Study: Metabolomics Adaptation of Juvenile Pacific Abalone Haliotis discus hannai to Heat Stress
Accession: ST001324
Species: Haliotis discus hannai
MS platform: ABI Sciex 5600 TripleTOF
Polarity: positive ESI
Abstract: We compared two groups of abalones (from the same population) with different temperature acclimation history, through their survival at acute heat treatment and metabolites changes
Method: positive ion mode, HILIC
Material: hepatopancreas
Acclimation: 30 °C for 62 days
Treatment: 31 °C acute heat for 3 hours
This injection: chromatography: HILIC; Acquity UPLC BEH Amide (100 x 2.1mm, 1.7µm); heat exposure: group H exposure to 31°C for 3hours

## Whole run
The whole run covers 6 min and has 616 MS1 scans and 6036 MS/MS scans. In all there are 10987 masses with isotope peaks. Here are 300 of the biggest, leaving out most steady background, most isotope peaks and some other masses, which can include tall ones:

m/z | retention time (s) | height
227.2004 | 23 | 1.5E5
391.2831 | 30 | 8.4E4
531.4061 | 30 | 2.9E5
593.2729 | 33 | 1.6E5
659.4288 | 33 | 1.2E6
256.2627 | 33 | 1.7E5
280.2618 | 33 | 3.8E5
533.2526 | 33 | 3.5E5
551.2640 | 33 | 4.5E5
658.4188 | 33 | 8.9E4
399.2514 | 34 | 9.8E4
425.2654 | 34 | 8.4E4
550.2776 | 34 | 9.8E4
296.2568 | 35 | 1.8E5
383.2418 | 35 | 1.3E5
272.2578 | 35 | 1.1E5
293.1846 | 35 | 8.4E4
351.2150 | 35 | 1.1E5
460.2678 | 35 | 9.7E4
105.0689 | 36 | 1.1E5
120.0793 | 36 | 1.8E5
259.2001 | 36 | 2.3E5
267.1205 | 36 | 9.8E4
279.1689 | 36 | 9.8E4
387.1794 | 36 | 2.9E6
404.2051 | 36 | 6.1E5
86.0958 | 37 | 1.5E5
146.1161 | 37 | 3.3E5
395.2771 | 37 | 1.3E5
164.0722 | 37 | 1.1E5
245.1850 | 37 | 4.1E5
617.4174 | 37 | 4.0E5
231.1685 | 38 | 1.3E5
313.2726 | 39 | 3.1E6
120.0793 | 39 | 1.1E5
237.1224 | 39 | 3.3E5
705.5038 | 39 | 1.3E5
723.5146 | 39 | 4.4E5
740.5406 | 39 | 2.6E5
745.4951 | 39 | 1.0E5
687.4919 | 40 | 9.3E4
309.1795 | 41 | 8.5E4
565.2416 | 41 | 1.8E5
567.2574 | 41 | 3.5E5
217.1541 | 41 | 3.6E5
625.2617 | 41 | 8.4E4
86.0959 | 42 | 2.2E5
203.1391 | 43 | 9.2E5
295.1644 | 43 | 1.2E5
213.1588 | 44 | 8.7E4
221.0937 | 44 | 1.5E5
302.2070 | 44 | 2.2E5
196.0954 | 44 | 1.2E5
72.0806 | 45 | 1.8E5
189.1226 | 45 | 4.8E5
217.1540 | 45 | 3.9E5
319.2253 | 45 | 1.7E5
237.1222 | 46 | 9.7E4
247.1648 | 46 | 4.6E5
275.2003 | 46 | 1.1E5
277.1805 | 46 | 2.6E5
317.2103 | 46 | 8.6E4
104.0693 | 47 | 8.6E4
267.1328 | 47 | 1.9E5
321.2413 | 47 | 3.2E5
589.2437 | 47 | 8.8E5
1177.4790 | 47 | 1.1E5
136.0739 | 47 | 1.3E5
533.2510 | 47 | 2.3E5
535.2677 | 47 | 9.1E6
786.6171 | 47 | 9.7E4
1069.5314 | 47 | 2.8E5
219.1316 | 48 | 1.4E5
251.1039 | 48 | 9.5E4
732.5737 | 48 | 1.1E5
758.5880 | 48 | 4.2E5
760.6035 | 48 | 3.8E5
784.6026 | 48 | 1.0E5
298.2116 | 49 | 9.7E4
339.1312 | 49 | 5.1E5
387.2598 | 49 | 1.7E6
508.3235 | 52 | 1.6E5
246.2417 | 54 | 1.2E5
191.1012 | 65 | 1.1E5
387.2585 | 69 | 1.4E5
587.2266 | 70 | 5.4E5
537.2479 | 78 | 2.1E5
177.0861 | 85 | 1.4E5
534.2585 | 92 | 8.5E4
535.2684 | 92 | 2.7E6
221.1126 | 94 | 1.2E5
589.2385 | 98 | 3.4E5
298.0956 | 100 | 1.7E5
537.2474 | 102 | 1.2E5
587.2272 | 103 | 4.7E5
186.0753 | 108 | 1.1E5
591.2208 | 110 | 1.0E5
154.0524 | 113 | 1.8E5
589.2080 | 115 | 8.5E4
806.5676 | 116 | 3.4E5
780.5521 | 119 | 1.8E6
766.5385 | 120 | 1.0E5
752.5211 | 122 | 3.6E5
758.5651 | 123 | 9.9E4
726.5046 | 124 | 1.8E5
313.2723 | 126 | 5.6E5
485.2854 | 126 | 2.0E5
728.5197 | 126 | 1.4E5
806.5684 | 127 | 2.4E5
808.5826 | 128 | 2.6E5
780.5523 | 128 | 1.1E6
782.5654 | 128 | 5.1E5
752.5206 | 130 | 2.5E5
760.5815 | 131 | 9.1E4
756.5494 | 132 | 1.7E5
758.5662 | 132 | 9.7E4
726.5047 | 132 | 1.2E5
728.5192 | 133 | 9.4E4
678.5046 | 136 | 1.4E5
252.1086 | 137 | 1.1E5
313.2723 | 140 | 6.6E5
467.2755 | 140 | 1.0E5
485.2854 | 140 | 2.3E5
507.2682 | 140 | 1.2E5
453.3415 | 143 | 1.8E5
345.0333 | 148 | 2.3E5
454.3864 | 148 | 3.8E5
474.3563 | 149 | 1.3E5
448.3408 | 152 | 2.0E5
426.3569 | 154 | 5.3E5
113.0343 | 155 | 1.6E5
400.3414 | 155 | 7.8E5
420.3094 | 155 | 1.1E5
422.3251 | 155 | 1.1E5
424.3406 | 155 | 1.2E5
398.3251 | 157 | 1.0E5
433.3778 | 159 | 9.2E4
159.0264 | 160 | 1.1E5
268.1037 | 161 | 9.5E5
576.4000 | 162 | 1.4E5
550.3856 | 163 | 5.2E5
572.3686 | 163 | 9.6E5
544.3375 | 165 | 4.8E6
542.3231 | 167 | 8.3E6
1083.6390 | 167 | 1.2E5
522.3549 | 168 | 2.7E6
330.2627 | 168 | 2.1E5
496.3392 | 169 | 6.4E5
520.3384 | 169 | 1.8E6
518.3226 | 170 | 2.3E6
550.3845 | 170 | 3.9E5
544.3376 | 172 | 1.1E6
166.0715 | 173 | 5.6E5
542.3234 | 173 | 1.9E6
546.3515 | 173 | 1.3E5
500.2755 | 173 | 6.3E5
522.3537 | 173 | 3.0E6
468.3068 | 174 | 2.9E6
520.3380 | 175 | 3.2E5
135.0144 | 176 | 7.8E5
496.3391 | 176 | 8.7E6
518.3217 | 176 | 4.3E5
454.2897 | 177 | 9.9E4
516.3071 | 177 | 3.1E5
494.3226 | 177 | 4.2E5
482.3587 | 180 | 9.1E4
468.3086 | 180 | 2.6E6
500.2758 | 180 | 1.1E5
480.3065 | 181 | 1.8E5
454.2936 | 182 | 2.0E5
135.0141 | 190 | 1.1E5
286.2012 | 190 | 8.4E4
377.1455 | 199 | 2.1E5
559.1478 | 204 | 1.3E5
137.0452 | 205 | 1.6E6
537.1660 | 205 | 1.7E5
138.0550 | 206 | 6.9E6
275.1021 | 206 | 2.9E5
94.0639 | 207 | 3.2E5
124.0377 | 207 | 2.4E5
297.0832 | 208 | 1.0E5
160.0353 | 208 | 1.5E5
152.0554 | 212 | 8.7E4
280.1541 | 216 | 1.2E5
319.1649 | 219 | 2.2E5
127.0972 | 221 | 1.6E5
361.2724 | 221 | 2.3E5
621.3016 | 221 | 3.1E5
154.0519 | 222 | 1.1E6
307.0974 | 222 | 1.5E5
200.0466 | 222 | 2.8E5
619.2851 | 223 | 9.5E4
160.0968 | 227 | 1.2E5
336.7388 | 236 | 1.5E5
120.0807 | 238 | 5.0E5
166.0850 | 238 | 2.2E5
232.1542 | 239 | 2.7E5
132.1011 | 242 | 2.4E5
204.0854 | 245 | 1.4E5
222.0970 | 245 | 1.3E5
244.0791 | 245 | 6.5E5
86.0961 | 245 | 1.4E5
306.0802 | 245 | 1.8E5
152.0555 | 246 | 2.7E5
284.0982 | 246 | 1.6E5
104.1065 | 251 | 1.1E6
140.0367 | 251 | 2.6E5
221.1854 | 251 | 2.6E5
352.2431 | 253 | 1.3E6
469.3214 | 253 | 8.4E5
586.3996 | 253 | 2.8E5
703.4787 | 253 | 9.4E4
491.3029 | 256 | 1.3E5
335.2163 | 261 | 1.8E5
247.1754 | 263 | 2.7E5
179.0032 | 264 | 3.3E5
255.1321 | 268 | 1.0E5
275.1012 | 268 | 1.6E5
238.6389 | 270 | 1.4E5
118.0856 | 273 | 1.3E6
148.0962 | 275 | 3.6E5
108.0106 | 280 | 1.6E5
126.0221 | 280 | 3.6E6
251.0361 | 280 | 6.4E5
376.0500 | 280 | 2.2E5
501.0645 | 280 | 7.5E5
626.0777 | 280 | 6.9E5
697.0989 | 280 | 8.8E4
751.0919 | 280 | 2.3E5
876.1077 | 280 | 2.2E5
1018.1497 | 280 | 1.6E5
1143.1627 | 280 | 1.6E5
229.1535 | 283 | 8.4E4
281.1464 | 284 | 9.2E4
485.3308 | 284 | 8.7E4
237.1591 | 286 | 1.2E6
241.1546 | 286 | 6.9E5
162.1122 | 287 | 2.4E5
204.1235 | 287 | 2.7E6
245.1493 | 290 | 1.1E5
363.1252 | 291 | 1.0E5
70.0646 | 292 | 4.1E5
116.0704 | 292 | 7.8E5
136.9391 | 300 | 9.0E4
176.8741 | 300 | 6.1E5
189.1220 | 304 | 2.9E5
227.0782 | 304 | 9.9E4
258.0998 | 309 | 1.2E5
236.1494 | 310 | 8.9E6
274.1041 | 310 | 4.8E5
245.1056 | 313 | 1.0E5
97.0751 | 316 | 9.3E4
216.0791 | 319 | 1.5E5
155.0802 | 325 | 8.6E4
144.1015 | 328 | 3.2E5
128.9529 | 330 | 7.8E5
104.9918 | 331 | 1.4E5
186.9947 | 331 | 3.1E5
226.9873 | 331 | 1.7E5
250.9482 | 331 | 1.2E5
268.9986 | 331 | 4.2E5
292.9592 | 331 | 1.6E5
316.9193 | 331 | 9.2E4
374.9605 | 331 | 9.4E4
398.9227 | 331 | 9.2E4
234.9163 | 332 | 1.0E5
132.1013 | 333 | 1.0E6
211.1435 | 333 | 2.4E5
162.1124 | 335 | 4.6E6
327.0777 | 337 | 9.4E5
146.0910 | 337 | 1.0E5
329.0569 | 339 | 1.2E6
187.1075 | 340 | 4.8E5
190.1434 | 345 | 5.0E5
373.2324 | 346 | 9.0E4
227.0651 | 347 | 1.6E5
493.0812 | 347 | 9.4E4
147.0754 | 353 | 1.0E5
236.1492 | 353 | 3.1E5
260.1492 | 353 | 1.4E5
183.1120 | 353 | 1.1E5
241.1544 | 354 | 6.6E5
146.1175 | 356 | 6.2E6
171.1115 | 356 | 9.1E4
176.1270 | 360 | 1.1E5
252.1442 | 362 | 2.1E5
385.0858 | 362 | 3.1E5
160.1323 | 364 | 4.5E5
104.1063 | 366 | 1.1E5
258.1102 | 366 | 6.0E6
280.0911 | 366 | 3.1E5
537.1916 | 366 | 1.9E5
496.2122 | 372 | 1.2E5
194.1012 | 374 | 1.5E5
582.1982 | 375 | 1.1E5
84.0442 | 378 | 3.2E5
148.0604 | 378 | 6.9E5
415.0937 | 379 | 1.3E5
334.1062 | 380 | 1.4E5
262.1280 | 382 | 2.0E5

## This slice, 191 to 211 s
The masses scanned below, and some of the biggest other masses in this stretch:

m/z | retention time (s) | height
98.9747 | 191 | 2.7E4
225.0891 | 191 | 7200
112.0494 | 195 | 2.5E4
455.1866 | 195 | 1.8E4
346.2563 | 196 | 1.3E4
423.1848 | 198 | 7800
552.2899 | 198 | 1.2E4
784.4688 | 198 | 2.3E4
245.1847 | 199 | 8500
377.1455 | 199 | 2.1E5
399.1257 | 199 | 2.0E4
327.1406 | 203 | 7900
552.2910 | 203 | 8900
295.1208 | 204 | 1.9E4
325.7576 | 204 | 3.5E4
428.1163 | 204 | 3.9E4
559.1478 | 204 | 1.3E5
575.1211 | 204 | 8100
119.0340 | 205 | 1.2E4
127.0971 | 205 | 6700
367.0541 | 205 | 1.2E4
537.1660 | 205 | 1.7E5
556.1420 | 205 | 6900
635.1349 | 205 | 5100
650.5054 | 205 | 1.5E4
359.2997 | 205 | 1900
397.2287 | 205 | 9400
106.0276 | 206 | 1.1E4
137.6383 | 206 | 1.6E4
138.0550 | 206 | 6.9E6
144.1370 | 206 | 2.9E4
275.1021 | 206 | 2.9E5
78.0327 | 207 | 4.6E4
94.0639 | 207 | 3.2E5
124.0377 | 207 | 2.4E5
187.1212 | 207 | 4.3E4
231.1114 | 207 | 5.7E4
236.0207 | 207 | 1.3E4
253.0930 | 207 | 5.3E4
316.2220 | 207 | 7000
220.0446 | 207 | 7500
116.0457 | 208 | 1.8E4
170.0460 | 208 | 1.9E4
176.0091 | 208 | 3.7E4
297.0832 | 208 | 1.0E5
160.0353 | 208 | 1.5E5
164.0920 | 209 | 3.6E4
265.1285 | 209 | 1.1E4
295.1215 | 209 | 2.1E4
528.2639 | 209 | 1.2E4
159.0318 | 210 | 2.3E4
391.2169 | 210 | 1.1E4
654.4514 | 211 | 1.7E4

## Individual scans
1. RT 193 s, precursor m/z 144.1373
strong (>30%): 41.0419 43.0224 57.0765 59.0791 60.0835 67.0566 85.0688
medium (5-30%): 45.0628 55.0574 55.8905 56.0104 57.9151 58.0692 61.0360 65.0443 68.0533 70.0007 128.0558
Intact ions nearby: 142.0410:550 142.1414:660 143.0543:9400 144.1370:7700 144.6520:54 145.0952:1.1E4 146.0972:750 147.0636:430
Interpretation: Best ion formula, uncertain: C8H18NO+. Some main peaks are unassigned, so the spectrum may be mixed.

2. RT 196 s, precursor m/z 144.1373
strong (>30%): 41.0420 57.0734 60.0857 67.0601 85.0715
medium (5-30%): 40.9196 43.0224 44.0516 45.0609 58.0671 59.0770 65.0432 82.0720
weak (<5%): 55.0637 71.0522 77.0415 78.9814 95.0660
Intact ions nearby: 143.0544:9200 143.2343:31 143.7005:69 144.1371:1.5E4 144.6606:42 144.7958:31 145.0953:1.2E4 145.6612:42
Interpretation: Best ion formula, uncertain: C8H18NO+. Some main peaks are unassigned, so the spectrum may be mixed.

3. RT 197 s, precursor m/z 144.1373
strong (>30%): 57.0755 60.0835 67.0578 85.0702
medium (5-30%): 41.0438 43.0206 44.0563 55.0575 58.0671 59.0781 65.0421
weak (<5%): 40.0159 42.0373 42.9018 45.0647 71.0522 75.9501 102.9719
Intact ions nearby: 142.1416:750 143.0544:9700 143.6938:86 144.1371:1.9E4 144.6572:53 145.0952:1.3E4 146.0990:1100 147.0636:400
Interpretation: Best ion formula, uncertain: C8H18NO+. Some main peaks are unassigned, so the spectrum may be mixed.

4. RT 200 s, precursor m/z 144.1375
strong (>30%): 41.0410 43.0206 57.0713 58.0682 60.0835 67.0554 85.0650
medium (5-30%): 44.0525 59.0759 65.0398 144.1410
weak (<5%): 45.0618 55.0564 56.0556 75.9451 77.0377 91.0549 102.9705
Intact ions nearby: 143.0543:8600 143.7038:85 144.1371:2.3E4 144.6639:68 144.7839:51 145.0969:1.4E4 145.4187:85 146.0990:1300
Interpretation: Best ion formula, uncertain: C8H18NO+. This scan alone may not settle the call. Some main peaks are unassigned, so the spectrum may be mixed.

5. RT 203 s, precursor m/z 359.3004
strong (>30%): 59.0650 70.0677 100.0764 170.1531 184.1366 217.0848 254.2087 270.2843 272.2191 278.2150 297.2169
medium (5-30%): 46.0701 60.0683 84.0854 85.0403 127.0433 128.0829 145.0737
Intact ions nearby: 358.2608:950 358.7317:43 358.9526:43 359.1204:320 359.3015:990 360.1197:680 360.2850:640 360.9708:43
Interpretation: Fragments with one fitting formula: 85.0403 C3H5N2O+. No confident formula. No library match.

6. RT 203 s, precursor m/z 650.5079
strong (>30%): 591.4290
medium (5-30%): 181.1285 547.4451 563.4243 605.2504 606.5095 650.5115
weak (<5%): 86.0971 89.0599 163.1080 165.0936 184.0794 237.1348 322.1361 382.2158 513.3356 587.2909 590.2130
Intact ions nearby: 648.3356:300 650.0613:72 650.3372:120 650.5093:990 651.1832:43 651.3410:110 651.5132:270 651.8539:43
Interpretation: Ranked ion formulas (unconfirmed): C37H68N3O6+, score 0.10. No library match.

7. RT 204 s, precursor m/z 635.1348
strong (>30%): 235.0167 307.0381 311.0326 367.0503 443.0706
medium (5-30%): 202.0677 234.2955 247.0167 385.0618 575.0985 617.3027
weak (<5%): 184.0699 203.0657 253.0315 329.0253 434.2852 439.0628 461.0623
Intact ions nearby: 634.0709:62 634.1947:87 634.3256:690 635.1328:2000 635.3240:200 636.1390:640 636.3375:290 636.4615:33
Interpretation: Precursor loses C12H20O10 to 311.0326. Ranked ion formulas (unconfirmed): C27H27N2O16+, score 0.21. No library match.

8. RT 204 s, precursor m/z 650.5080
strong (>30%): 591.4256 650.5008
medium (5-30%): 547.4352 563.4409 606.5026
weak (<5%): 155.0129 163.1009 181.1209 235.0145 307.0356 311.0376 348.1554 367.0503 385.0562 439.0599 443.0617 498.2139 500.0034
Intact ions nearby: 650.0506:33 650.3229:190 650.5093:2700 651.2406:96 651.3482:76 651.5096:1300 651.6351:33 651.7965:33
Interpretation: Ranked ion formulas (unconfirmed): C37H68N3O6+, score 0.08. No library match.

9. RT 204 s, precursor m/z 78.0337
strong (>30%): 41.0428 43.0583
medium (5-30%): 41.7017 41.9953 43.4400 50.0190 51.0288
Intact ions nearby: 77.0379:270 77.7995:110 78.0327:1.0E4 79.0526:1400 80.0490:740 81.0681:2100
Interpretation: Best ion formula, uncertain: C5H4N+. Possibly formed in the source. Some main peaks are unassigned, so the spectrum may be mixed.

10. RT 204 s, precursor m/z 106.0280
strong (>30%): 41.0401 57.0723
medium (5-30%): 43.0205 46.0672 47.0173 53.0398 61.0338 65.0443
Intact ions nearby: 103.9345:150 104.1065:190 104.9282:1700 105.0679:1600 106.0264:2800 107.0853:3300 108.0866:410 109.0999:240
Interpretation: Fragments with one fitting formula: 53.0398 C4H5+, 41.0401 C3H5+. No confident formula. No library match.

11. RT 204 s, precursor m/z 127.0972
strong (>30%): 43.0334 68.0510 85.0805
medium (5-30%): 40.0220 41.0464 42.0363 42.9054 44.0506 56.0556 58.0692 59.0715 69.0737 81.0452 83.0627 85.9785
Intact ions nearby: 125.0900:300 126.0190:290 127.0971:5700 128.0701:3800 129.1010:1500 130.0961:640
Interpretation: Best ion formula, uncertain: C5H11N4+. This spectrum alone may not be enough to confirm it. Some main peaks are unassigned, so the spectrum may be mixed.

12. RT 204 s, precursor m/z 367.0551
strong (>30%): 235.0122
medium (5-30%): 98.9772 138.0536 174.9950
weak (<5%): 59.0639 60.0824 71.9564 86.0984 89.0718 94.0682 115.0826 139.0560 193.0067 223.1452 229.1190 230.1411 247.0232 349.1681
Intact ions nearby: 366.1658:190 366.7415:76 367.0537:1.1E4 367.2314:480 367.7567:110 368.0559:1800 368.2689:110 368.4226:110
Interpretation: Ranked ion formulas (unconfirmed): C16H11ClF3N4O+, score 0.11. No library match.

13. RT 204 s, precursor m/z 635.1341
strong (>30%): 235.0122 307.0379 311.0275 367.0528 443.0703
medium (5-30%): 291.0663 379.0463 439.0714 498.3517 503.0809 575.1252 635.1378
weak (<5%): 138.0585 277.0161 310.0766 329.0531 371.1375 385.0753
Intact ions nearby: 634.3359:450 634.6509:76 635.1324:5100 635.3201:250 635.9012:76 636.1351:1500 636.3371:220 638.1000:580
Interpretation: Ranked ion formulas (unconfirmed): C27H27N2O16+, score 0.18. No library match.

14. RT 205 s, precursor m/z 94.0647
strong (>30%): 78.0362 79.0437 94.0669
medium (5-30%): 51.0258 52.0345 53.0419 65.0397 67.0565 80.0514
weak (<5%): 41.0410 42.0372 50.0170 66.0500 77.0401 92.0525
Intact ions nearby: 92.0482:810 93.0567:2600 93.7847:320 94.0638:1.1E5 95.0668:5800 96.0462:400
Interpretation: Ion formula C6H8N+; adduct and structure open. Confidence 0.97. Class: Pyridines and derivatives. This scan alone may not settle the call.
Assigned peaks:
- 65.0397 C5H5+ (loss of CH3N)
- 80.0514 C5H6N+ (loss of CH2)
- 94.0669 C6H8N+ (precursor)

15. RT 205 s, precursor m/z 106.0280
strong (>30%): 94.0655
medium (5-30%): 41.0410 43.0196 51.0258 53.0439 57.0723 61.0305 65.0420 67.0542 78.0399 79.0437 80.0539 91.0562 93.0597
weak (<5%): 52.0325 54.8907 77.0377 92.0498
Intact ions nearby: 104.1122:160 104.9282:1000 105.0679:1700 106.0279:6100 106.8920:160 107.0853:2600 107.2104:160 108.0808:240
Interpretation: Fragments with one fitting formula: 61.0305 C2H5O2+, 43.0196 C2H3O+. No confident formula. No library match.

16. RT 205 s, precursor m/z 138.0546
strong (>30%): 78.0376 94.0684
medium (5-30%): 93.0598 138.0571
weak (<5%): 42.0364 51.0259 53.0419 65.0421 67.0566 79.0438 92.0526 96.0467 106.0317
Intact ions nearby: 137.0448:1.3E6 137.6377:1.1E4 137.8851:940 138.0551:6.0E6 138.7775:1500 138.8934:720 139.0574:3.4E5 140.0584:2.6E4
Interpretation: Ion formula C7H8NO2+; adduct and structure open. Possibly formed in the source. Some main peaks are unassigned, so the spectrum may be mixed.

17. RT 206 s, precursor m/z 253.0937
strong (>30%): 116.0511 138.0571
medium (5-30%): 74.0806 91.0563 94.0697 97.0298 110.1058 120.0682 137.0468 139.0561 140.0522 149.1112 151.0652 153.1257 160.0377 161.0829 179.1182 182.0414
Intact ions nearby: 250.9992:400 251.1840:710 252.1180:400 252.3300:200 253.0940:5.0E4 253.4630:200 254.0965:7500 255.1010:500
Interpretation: Likely formula C13H14N2O2 ([M+Na]+, ion C13H14N2NaO2+). Another ion of the same compound would help confirm this. Confidence 0.77.
Assigned peaks:
- 91.0563 C7H7+ (loss of C6H7N2NaO2)
- 97.0298 C5H5O2+ (loss of C8H9N2Na)
- 116.0511 C8H6N+ (loss of C5H8NNaO2)
- 138.0571 C7H8NO2+ (loss of C6H6NNa)
- 139.0561 C11H7+ (loss of C2H7N2NaO2)
- 140.0522 C10H6N+ (loss of C3H8NNaO2)
- 160.0377 C7H7NNaO2+ (loss of C6H7N)

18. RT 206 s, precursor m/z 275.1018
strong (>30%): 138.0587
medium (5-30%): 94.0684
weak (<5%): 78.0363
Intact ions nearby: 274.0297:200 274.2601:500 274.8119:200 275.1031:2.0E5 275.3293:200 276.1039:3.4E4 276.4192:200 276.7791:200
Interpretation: Ion formula C14H15N2O4+; adduct and structure open. Another ion of the same compound would help confirm this. Some main peaks are unassigned, so the spectrum may be mixed.

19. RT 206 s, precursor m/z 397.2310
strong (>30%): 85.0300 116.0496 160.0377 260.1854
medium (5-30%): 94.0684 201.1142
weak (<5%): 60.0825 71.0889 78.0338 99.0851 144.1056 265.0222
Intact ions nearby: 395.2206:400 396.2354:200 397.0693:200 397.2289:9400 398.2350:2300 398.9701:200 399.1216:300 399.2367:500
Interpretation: Fragments with one fitting formula: 85.0300 C4H5O2+. Ranked ion formulas (unconfirmed): C20H33N2O6+, score 0.32. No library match.

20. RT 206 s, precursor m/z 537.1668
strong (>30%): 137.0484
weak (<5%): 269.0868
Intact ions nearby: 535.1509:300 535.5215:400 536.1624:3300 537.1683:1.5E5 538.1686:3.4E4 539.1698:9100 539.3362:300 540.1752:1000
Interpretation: Ion formula C20H25N8O10+; adduct and structure open. Confidence 0.99. Class: Purine nucleosides.

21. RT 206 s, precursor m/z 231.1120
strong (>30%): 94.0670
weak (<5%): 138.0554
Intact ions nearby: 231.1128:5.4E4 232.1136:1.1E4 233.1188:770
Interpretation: Elutes with scan 17, and the two masses fit one molecule, C13H14N2O2, as [M+Na]+ there and [M+H]+ here. So this ion is probably C13H15N2O2+.
Assigned peaks:
- 94.0670 C6H8N+ (loss of C7H7NO2)

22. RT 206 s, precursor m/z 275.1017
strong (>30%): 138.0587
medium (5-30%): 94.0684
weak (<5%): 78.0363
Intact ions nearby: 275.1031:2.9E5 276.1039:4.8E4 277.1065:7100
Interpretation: Ion formula C14H15N2O4+; adduct and structure open. Another ion of the same compound would help confirm this. Some main peaks are unassigned, so the spectrum may be mixed.

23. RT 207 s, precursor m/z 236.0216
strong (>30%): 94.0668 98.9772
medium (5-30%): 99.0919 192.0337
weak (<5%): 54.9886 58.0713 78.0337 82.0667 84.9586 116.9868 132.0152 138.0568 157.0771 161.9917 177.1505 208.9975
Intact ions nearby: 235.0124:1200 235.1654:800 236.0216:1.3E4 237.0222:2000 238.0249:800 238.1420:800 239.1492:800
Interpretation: Precursor loses CO2 to 192.0337. Ranked ion formulas (unconfirmed): C7H10NO6S+, score 0.78. If right, neutral C7H9NO6S, [M+H]+. Assuming C7H10NO6S+: fragments: 192.0337 C6H10NO4S+, 138.0568 C7H8NO2+, 94.0668 C6H8N+. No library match.

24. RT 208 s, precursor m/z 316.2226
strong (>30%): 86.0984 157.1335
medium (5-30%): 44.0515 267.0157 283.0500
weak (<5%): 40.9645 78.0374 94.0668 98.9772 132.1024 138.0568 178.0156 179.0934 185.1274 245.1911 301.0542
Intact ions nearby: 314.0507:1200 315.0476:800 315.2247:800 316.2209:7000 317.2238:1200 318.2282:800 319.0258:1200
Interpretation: Likely formula C15H29N3O4 ([M+H]+, ion C15H30N3O4+). Confidence 0.91.
Assigned peaks:
- 86.0984 C5H12N+
- 157.1335 C8H17N2O+ (loss of C7H13NO3)

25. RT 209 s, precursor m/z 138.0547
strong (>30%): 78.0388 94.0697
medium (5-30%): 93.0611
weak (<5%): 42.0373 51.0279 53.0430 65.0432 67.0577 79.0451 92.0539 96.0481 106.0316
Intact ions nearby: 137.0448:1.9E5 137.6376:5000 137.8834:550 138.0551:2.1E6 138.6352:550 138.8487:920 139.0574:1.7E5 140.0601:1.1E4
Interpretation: Ion formula C7H8NO2+; adduct and structure open. Possibly formed in the source. Some main peaks are unassigned, so the spectrum may be mixed.

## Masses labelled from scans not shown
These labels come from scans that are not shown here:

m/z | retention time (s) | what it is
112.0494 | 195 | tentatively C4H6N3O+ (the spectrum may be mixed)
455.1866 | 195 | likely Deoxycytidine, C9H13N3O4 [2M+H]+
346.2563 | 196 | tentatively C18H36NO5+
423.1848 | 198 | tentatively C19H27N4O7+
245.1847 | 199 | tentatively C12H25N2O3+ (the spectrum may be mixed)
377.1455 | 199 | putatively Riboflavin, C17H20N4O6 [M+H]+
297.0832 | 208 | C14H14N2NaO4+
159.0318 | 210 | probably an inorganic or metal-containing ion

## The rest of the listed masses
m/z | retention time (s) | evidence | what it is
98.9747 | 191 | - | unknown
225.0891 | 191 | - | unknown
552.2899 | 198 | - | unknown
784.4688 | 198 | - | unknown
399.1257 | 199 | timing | probably [M+Na]+ of the molecule that gives 377.1455 (putatively Riboflavin)
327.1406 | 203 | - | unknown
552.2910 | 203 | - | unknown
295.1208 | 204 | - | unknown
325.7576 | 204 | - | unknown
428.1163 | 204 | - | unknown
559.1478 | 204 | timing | probably [M+Na]+ of the molecule that gives 537.1660 (C20H24N8O10)
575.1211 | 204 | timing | probably [M+K]+ of the molecule that gives 537.1660 (C20H24N8O10)
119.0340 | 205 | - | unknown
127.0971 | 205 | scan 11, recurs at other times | tentatively C5H11N4+ (the spectrum may be mixed) (perhaps background, or a peak's tail)
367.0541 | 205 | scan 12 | unknown
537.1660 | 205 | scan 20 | C20H25N8O10+, which with 559.1478 and 575.1211 fits [M+H]+ of C20H24N8O10
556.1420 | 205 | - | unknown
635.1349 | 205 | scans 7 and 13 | unknown
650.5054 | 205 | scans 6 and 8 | unknown
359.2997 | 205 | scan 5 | unknown
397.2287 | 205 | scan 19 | unknown
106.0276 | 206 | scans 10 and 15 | unknown
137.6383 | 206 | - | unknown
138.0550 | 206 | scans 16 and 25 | probably C7H8NO2+ (the spectrum may be mixed)
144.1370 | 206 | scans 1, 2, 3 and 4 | tentatively C8H18NO+ (the spectrum may be mixed)
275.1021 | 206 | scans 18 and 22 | probably C14H15N2O4+ (the spectrum may be mixed)
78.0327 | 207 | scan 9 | tentatively C5H4N+ (the spectrum may be mixed)
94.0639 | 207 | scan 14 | probably C6H8N+, which with 116.0457 and 187.1212 fits [M+H]+ of C6H7N
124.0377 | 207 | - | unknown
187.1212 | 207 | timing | probably [2M+H]+ of the molecule that gives 94.0639 (C6H7N)
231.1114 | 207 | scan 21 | probably C13H14N2O2 [M+H]+
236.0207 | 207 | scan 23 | unknown
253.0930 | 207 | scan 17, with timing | probably [M+Na]+ of the molecule that gives 231.1114 (C13H14N2O2)
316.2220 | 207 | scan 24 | probably C15H29N3O4 [M+H]+
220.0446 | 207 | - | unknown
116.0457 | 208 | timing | probably [M+Na]+ of the molecule that gives 94.0639 (C6H7N)
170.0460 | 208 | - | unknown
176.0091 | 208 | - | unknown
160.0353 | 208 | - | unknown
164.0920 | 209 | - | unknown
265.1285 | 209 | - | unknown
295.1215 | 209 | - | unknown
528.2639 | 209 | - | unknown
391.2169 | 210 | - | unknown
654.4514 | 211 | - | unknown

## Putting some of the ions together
- At 199 s, 2 masses probably come from one molecule, putatively Riboflavin (C17H20N4O6): 377.1455 [M+H]+ and 399.1257 [M+Na]+.
- At 205 s, 3 masses probably come from one molecule, C20H24N8O10: 537.1660 [M+H]+, 559.1478 [M+Na]+ and 575.1211 [M+K]+.
- At 207 s, 2 masses probably come from one molecule, C13H14N2O2: 231.1114 [M+H]+ and 253.0930 [M+Na]+.
- At 207 s, 3 masses probably come from one molecule, C6H7N: 94.0639 [M+H]+, 116.0457 [M+Na]+ and 187.1212 [2M+H]+.